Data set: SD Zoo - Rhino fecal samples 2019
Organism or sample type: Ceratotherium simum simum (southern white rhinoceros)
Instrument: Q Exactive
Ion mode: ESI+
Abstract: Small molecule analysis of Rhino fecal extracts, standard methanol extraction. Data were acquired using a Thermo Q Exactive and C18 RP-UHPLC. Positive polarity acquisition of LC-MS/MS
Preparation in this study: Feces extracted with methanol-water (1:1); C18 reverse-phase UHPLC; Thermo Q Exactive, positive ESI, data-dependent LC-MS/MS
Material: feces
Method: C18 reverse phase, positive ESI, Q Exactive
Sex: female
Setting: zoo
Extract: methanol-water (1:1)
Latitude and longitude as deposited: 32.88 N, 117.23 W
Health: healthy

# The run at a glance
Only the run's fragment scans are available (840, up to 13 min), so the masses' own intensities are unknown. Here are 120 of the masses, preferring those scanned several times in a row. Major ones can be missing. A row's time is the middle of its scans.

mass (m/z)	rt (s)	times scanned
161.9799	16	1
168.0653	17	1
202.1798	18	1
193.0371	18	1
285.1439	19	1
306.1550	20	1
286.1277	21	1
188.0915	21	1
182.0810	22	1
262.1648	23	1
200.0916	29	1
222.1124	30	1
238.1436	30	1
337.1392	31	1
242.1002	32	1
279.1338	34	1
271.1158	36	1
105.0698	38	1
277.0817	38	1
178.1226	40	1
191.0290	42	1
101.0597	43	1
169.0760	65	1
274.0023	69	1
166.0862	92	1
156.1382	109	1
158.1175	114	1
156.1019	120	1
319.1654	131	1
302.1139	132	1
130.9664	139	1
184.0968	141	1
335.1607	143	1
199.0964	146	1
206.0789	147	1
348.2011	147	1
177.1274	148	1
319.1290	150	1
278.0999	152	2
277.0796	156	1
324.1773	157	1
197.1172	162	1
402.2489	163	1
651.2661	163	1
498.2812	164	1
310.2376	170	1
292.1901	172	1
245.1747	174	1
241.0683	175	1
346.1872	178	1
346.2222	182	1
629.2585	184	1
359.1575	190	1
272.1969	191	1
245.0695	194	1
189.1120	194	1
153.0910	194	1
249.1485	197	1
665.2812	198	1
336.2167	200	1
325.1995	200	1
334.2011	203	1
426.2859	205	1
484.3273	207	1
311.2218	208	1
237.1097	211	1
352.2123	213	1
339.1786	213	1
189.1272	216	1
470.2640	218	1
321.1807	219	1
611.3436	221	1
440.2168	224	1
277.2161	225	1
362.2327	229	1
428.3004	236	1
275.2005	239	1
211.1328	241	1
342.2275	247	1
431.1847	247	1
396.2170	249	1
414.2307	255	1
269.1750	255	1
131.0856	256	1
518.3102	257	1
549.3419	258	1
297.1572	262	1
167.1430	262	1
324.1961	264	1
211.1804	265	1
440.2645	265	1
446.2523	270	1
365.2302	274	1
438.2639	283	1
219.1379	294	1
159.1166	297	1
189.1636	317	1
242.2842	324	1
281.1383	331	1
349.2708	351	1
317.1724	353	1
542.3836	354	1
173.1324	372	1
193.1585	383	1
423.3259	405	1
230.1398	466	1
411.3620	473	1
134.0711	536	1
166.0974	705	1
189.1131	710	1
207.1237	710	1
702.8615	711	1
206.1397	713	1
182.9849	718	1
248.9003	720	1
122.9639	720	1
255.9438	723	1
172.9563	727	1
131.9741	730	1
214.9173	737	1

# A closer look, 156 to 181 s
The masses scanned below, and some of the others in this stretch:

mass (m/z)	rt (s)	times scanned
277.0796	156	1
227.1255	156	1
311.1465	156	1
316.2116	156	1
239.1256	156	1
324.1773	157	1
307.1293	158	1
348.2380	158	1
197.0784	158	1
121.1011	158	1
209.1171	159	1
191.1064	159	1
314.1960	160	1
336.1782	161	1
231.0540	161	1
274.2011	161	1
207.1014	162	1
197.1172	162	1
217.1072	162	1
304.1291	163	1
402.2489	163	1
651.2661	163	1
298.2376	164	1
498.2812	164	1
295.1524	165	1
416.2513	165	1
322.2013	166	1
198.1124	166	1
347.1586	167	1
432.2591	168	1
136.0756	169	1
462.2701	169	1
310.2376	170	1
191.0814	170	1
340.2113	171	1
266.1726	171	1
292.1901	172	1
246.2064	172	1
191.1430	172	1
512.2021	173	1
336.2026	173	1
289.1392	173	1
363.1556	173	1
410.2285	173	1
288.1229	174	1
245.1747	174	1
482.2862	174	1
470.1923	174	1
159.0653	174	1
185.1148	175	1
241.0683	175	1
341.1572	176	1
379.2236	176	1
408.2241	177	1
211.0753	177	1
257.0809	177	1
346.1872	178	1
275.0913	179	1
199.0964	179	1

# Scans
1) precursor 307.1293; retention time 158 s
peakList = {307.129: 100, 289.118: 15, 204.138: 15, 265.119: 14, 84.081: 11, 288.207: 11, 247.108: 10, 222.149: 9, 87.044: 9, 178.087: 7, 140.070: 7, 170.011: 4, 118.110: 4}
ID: Ion C15H19N2O5+, likely [M+H]+ of C15H18N2O5; structure open. This scan alone may not settle the call. (p = 0.85).
Peaks: m/z 84.081 C5H10N+ | m/z 87.044 C4H7O2+ | m/z 140.070 C7H10NO2+ | m/z 178.087 C10H12NO2+ | m/z 204.138 C13H18NO+ | m/z 247.108 C13H15N2O3+ (loss of C2H4O2) | m/z 265.119 C13H17N2O4+ (loss of C2H2O) | m/z 289.118 C15H17N2O4+ (loss of H2O) | m/z 307.129 C15H19N2O5+ precursor

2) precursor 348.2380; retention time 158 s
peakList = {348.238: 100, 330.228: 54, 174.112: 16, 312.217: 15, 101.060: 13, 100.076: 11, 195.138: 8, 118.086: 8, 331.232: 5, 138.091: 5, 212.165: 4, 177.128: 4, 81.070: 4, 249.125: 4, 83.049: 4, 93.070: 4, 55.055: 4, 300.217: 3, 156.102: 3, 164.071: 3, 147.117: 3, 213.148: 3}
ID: Ion C17H34NO6+, likely [M+H]+ of C17H33NO6; structure open. (p = 0.84). Likely class: Fatty Acyls.
Peaks: m/z 55.055 C4H7+ | m/z 81.070 C6H9+ | m/z 83.049 C5H7O+ | m/z 93.070 C7H9+ | m/z 100.076 C5H10NO+ | m/z 101.060 C5H9O2+ | m/z 118.086 C5H12NO2+ | m/z 138.091 C8H12NO+ | m/z 147.117 C11H15+ | m/z 156.102 C8H14NO2+ | m/z 164.071 C9H10NO2+ | m/z 174.112 C8H16NO3+ | m/z 177.128 C12H17O+ | m/z 212.165 C12H22NO2+ | m/z 213.148 C12H21O3+ | m/z 300.217 C16H30NO4+ (loss of CH4O2) | m/z 312.217 C17H30NO4+ (loss of 2 H2O) | m/z 330.228 C17H32NO5+ (loss of H2O) | m/z 348.238 C17H34NO6+ precursor

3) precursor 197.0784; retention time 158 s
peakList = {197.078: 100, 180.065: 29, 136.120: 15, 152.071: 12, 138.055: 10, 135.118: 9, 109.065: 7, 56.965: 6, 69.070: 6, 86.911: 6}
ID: Best ion formula, uncertain: C8H14NaO4+. Another ion of the same compound would help confirm this.

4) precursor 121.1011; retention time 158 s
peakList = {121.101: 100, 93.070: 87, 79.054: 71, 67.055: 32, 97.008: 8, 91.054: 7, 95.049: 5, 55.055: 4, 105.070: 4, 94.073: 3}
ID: Composition C9H13+; not identified further. May be an in-source fragment. (p = 1.00).
Peaks: m/z 55.055 C4H7+ (loss of C5H6) | m/z 67.055 C5H7+ (loss of C4H6) | m/z 79.054 C6H7+ (loss of C3H6) | m/z 91.054 C7H7+ (loss of C2H6) | m/z 93.070 C7H9+ (loss of C2H4) | m/z 105.070 C8H9+ (loss of CH4) | m/z 121.101 C9H13+ precursor

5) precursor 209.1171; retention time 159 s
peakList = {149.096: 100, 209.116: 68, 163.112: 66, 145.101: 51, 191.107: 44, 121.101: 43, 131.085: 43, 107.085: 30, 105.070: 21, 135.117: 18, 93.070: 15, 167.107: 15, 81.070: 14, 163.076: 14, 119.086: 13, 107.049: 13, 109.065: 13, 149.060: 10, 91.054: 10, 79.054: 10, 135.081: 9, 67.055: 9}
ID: Tentatively 12-hydroxyjasmonic acid, O=C(O)CC1CCC(=O)C1CC=CCCO or a related isomer (C12H18O4, [M+H-H2O]+). (p = 0.63).
Possible structures for C12H18O4 [M+H-H2O]+ (probability): 12-hydroxyjasmonic acid, O=C(O)CC1CCC(=O)C1CC=CCCO (0.22) | 4'-hydroxyjasmonic acid, CC(O)C=CCC1C(=O)CCC1CC(=O)O (0.06) | none of these (0.72)
Peaks: m/z 67.055 C5H7+ | m/z 79.054 C6H7+ | m/z 81.070 C6H9+ | m/z 91.054 C7H7+ | m/z 93.070 C7H9+ | m/z 105.070 C8H9+ | m/z 107.049 C7H7O+ | m/z 107.085 C8H11+ | m/z 109.065 C7H9O+ | m/z 119.086 C9H11+ (loss of C3H6O3) | m/z 121.101 C9H13+ (loss of C3H4O3) | m/z 131.085 C10H11+ (loss of C2H6O3) | m/z 135.081 C9H11O+ (loss of C3H6O2) | m/z 135.117 C10H15+ (loss of C2H2O3) | m/z 145.101 C11H13+ (loss of CH2O2 + H2O) | m/z 149.060 C9H9O2+ (loss of C3H8O) | m/z 149.096 C10H13O+ (loss of C2H4O2) | m/z 163.076 C10H11O2+ (loss of C2H6O) | m/z 163.112 C11H15O+ (loss of CH2O2) | m/z 167.107 C10H15O2+ (loss of C2H2O) | m/z 191.107 C12H15O2+ (loss of H2O) | m/z 209.116 C12H17O3+ precursor

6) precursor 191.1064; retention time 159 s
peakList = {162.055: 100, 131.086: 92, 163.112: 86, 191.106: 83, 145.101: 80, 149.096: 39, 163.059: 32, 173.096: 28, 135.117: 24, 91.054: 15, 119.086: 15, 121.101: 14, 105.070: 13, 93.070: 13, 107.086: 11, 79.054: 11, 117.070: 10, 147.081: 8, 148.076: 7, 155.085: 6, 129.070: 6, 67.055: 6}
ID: Appears at about the same time as scan 5, and the two masses fit one molecule, C12H18O4, as [M+H-H2O]+ there and [M+H-2H2O]+ here. That would make the ion C12H15O2+.
Possible structures (probability): CCC=Cc1oc(O)c2c1CCC=C2 as [M+H]+ (0.09) | O=C1CC2CCC(=O)C2CC=CCCO1 as [M+H-H2O]+ (0.05) | O=C(O)CCCCCCC1=CC=CC1=O as [M+H-H2O]+ (in silico) (0.04) | none of these (0.82)
Peaks: m/z 67.055 C5H7+ | m/z 79.054 C6H7+ | m/z 91.054 C7H7+ | m/z 93.070 C7H9+ (loss of C5H6O2) | m/z 105.070 C8H9+ (loss of C4H6O2) | m/z 107.086 C8H11+ (loss of C4H4O2) | m/z 117.070 C9H9+ (loss of C3H6O2) | m/z 119.086 C9H11+ (loss of C3H4O2) | m/z 121.101 C9H13+ (loss of C3H2O2) | m/z 129.070 C10H9+ (loss of C2H6O2) | m/z 131.086 C10H11+ (loss of C2H4O2) | m/z 135.117 C10H15+ (loss of C2O2) | m/z 145.101 C11H13+ (loss of CH2O2) | m/z 147.081 C10H11O+ (loss of C2H4O) | m/z 149.096 C10H13O+ (loss of C2H2O) | m/z 155.085 C12H11+ (loss of 2 H2O) | m/z 163.112 C11H15O+ (loss of CO) | m/z 173.096 C12H13O+ (loss of H2O) | m/z 191.106 C12H15O2+ precursor

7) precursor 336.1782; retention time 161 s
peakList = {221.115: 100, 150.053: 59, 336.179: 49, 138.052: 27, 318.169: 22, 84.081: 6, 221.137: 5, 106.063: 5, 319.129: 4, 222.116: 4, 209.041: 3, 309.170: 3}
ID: Best ion formula, uncertain: C16H27NNaO5+. (p = 0.66).
Peaks: m/z 84.081 C5H10N+ | m/z 106.063 C5H9NNa+ | m/z 138.052 C5H9NNaO2+ | m/z 150.053 C6H9NNaO2+ | m/z 221.115 C11H18NaO3+ | m/z 336.179 C16H27NNaO5+ precursor

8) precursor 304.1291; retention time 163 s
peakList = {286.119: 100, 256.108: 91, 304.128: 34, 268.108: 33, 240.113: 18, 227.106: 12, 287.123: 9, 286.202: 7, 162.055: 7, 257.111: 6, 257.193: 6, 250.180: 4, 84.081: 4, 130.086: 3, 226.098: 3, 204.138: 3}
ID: Best ion formula, uncertain: C15H18N3O4+. (p = 0.84).
Peaks: m/z 162.055 C9H8NO2+ | m/z 227.106 C13H13N3O+• | m/z 240.113 C14H14N3O+ (loss of CH2O2 + H2O) | m/z 256.108 C14H14N3O2+ (loss of CH4O2) | m/z 268.108 C15H14N3O2+ (loss of 2 H2O) | m/z 286.119 C15H16N3O3+ (loss of H2O) | m/z 304.128 C15H18N3O4+ precursor

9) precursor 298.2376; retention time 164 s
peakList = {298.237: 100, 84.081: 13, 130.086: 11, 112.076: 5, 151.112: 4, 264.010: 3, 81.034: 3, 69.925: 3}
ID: Ion C17H32NO3+, likely [M+H]+ of C17H31NO3; structure open. (p = 0.95).
Peaks: m/z 81.034 C5H5O+ | m/z 84.081 C5H10N+ | m/z 112.076 C6H10NO+ | m/z 130.086 C6H12NO2+ | m/z 151.112 C10H15O+ | m/z 298.237 C17H32NO3+ precursor

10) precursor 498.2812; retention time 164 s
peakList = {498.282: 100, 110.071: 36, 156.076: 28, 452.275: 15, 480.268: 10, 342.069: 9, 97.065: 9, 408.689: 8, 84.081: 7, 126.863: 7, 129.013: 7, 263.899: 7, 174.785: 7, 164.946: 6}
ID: Tentative formulas, best first: C24H40N3O8+, score 0.61. Top candidate: [M+H]+ of C24H39N3O8. Assuming C24H40N3O8+: assigned product ions: 452.275 C23H38N3O6+, 156.076 C6H10N3O2+, 110.071 C5H8N3+, 97.065 C6H9O+, 84.081 C5H10N+. Neutral losses: CH2O2 to 452.275.

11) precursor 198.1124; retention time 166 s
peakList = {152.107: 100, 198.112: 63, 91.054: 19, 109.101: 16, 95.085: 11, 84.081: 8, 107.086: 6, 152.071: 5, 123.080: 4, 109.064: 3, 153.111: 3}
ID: Composition C10H16NO3+; not identified further. (p = 0.99).
Peaks: m/z 84.081 C5H10N+ | m/z 91.054 C7H7+ | m/z 95.085 C7H11+ | m/z 107.086 C8H11+ (loss of C2H5NO3) | m/z 109.101 C8H13+ (loss of C2H3NO3) | m/z 123.080 C8H11O+ (loss of C2H5NO2) | m/z 152.071 C8H10NO2+ (loss of C2H6O) | m/z 152.107 C9H14NO+ (loss of CH2O2) | m/z 198.112 C10H16NO3+ precursor

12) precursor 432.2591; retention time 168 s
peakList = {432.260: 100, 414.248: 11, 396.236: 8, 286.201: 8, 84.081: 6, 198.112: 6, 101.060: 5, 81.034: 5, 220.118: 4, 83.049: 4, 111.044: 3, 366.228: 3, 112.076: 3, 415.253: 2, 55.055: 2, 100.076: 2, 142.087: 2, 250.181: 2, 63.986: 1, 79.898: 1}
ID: Neutral losses: H2O to 414.248, C6H10O4 to 286.201. Fragments with one fitting formula: 112.076 C6H10NO+, 111.044 C6H7O2+, 101.060 C5H9O2+, 100.076 C5H10NO+, 84.081 C5H10N+, 83.049 C5H7O+, 81.034 C5H5O+.

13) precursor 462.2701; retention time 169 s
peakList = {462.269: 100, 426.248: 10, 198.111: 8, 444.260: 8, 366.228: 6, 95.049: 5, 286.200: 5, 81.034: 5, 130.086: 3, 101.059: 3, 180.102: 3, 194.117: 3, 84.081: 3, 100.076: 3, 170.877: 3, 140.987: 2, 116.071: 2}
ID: Neutral losses: H2O to 444.260. Fragments with one fitting formula: 130.086 C6H12NO2+, 116.071 C5H10NO2+, 101.059 C5H9O2+, 100.076 C5H10NO+, 95.049 C6H7O+, 84.081 C5H10N+, 81.034 C5H5O+.

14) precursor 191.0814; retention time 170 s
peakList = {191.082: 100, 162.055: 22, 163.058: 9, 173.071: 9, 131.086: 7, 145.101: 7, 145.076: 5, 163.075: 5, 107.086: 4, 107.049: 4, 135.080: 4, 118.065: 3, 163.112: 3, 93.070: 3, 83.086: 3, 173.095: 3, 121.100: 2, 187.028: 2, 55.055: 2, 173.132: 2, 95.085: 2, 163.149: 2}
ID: Composition C10H11N2O2+; not identified further. (p = 1.00).
Peaks: m/z 55.055 C4H7+ | m/z 93.070 C7H9+ (loss of C3H2N2O2) | m/z 95.085 C7H11+ (loss of C3N2O2) | m/z 107.049 C7H7O+ (loss of C3H4N2O) | m/z 107.086 C8H11+ (loss of C2N2O2) | m/z 118.065 C8H8N+ (loss of C2H3NO2) | m/z 135.080 C9H11O+ (loss of CN2O) | m/z 145.076 C9H9N2+ (loss of CH2O2) | m/z 162.055 C9H8NO2+ (loss of CH3N) | m/z 173.071 C10H9N2O+ (loss of H2O) | m/z 191.082 C10H11N2O2+ precursor

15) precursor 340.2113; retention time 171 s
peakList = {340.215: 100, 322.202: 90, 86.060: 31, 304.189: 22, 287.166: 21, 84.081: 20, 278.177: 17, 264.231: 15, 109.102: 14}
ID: Tentative formulas, best first: C18H30NO5+, score 0.94. Top candidate: [M+H]+ of C18H29NO5. Assuming C18H30NO5+: assigned ions: 322.202 C18H28NO4+, 109.102 C8H13+, 86.060 C4H8NO+, 84.081 C5H10N+. Neutral losses: H2O to 322.202, 2 H2O to 304.189.

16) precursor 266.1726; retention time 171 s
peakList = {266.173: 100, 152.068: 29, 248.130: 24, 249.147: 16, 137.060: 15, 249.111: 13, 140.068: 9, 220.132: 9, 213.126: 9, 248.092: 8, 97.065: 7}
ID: Best ion formula, uncertain: C13H25NNaO3+. (p = 0.68).
Possible structures for C13H25NO3 [M+Na]+ (probability): Val-C8:0, CCCCCCCC(=O)NC(C(=O)O)C(C)C (0.12) | none of these (0.88)
Peaks: m/z 97.065 C6H9O+ | m/z 137.060 C8H9O2+ | m/z 140.068 C5H11NNaO2+ | m/z 152.068 C6H11NNaO2+ | m/z 249.147 C13H22NaO3+ (loss of NH3) | m/z 266.173 C13H25NNaO3+ precursor

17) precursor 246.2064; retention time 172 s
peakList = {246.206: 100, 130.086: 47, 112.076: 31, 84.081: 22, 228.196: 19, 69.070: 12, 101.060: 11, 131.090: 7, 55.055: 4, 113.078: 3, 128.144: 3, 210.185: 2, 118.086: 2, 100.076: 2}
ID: Ion C13H28NO3+, likely [M+H]+ of C13H27NO3; structure open. (p = 0.99).
Peaks: m/z 55.055 C4H7+ | m/z 69.070 C5H9+ | m/z 84.081 C5H10N+ | m/z 101.060 C5H9O2+ | m/z 112.076 C6H10NO+ | m/z 118.086 C5H12NO2+ | m/z 128.144 C8H18N+ | m/z 130.086 C6H12NO2+ | m/z 210.185 C13H24NO+ (loss of 2 H2O) | m/z 228.196 C13H26NO2+ (loss of H2O) | m/z 246.206 C13H28NO3+ precursor

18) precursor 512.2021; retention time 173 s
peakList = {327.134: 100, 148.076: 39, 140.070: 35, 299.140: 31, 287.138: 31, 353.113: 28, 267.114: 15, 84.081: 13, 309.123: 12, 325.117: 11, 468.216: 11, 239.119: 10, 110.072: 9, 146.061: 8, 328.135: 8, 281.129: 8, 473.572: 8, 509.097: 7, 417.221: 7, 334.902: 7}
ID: Best ion formula, uncertain: C26H30N3O8+. (p = 0.75).
Peaks: m/z 84.081 C5H10N+ | m/z 110.072 C5H8N3+ | m/z 140.070 C7H10NO2+ | m/z 146.061 C9H8NO+ | m/z 148.076 C9H10NO+ | m/z 239.119 C15H15N2O+ | m/z 281.129 C17H17N2O2+ | m/z 287.138 C16H19N2O3+ | m/z 299.140 C17H19N2O3+ | m/z 309.123 C18H17N2O3+ | m/z 327.134 C18H19N2O4+ | m/z 353.113 C19H17N2O5+

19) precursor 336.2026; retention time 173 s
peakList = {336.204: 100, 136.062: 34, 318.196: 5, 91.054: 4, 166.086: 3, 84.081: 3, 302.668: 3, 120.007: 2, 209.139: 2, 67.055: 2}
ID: Tentative formulas, best first: C16H26N5O3+, score 0.12. Fragments with one fitting formula: 136.062 C5H6N5+, 91.054 C7H7+, 84.081 C5H10N+.

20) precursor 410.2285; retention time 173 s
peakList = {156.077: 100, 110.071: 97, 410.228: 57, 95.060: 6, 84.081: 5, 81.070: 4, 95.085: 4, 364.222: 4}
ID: Best ion formula, uncertain: C20H32N3O6+. (p = 0.60). Likely class: Carboxylic acids and derivatives.
Peaks: m/z 81.070 C6H9+ | m/z 84.081 C5H10N+ | m/z 95.060 C5H7N2+ | m/z 110.071 C5H8N3+ | m/z 156.077 C6H10N3O2+ | m/z 410.228 C20H32N3O6+ precursor

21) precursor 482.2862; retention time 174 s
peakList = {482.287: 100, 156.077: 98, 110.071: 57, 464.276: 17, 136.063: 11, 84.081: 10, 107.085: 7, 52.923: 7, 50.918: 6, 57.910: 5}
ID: Tentative formulas, best first: C24H40N3O7+, score 0.82. Top candidate: [M+H]+ of C24H39N3O7. Assuming C24H40N3O7+: assigned product ions: 464.276 C24H38N3O6+, 156.077 C6H10N3O2+, 110.071 C5H8N3+, 107.085 C8H11+, 84.081 C5H10N+. Neutral losses: H2O to 464.276.

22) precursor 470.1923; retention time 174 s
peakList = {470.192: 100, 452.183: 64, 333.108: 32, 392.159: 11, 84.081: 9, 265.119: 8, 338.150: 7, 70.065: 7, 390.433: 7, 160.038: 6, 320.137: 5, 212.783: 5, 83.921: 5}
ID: Neutral losses: H2O to 452.183, C5H8O4 to 338.150. Fragments with one fitting formula: 84.081 C5H10N+, 70.065 C4H8N+.

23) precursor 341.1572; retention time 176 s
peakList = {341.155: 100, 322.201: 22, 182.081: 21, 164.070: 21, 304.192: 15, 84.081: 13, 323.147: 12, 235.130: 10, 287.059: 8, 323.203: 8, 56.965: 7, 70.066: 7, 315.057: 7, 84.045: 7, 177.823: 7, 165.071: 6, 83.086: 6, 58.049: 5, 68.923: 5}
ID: Neutral losses: H2O to 323.147. Fragments with one fitting formula: 84.081 C5H10N+, 84.045 C4H6NO+, 83.086 C6H11+, 70.066 C4H8N+.

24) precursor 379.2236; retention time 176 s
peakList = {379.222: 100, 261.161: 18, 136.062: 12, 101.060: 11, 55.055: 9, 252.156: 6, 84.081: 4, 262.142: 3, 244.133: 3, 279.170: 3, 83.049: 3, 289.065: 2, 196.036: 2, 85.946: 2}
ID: Best ion formula, uncertain: C20H31N2O5+. Another ion of the same compound would help confirm this.

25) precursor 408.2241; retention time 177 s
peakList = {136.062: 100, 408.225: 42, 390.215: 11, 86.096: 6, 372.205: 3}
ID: Best ion formula, uncertain: C19H30N5O5+. (p = 0.51).
Possible structures for C19H29N5O5 [M+H]+ (probability): CCCCCCCCC(=O)OCC1OC(n2cnc3c(N)ncnc32)C(O)C1O (0.27) | CCCC(CCC)C(=O)OCC1OC(n2cnc3c(N)ncnc32)C(O)C1(C)O (0.04) | none of these (0.69)
Peaks: m/z 86.096 C5H12N+ | m/z 136.062 C5H6N5+ | m/z 390.215 C19H28N5O4+ (loss of H2O) | m/z 408.225 C19H30N5O5+ precursor

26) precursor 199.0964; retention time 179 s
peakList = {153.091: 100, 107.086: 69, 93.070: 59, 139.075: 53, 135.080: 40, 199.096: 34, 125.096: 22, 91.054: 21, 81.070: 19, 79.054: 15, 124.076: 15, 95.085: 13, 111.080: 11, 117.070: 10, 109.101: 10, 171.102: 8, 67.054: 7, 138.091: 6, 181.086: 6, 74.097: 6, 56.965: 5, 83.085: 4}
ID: Ion C10H15O4+, likely [M+H]+ of C10H14O4; structure open. (p = 0.92).
Peaks: m/z 67.054 C5H7+ | m/z 79.054 C6H7+ | m/z 81.070 C6H9+ | m/z 83.085 C6H11+ | m/z 91.054 C7H7+ | m/z 93.070 C7H9+ | m/z 95.085 C7H11+ | m/z 107.086 C8H11+ (loss of C2H4O4) | m/z 109.101 C8H13+ (loss of C2H2O4) | m/z 111.080 C7H11O+ (loss of C3H4O3) | m/z 117.070 C9H9+ | m/z 125.096 C8H13O+ (loss of C2H2O3) | m/z 135.080 C9H11O+ (loss of CH2O2 + H2O) | m/z 139.075 C8H11O2+ (loss of C2H4O2) | m/z 153.091 C9H13O2+ (loss of CH2O2) | m/z 171.102 C9H15O3+ (loss of CO) | m/z 181.086 C10H13O3+ (loss of H2O) | m/z 199.096 C10H15O4+ precursor

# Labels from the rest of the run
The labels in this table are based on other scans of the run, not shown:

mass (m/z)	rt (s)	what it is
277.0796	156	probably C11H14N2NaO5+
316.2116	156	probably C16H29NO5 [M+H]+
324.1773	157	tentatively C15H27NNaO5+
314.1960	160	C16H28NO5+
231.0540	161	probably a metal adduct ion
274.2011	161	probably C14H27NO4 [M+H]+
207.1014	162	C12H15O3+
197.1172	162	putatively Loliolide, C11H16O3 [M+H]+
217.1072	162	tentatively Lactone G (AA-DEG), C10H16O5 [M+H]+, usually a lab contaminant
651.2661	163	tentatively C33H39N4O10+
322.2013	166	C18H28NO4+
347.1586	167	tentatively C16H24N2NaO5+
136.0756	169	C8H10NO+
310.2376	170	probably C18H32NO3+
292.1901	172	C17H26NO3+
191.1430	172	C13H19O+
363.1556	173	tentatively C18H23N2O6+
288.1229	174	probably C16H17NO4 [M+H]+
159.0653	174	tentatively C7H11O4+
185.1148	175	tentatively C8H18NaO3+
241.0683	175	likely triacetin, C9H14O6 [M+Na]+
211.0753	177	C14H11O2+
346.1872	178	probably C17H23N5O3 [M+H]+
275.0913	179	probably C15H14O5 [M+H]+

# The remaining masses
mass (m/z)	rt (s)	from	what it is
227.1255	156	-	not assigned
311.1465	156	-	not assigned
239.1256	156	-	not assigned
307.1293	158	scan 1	probably C15H18N2O5 [M+H]+
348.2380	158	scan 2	probably C17H33NO6 [M+H]+
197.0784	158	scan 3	tentatively C8H14NaO4+
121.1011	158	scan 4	C9H13+
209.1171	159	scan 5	tentatively 12-hydroxyjasmonic acid or an isomer, C12H18O4 [M+H-H2O]+
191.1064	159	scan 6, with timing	probably [M+H-2H2O]+ of the molecule that gives 209.1171 (tentatively 12-hydroxyjasmonic acid or an isomer)
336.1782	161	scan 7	tentatively C16H27NNaO5+
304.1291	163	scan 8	tentatively C15H18N3O4+
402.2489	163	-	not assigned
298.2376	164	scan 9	probably C17H31NO3 [M+H]+
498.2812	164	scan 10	not assigned
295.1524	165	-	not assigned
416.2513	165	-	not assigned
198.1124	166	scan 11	C10H16NO3+
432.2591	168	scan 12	not assigned
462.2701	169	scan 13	not assigned
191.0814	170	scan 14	C10H11N2O2+
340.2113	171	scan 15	not assigned
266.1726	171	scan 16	tentatively C13H25NNaO3+
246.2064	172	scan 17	probably C13H27NO3 [M+H]+
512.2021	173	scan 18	tentatively C26H30N3O8+
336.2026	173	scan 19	not assigned
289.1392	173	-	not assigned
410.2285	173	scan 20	tentatively C20H32N3O6+
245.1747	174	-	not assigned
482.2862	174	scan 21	not assigned
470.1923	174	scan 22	not assigned
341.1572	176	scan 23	not assigned
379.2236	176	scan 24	tentatively C20H31N2O5+
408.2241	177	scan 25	tentatively C19H30N5O5+
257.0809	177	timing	probably [M+H-H2O]+ of the molecule that gives 275.0913 (C15H14O5)
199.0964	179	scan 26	probably C10H14O4 [M+H]+

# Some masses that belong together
- At 159 s, 2 masses probably come from one molecule, tentatively 12-hydroxyjasmonic acid or an isomer (C12H18O4): 209.1171 [M+H-H2O]+ and 191.1064 [M+H-2H2O]+.
- At 179 s, 2 masses probably come from one molecule, C15H14O5: 275.0913 [M+H]+ and 257.0809 [M+H-H2O]+.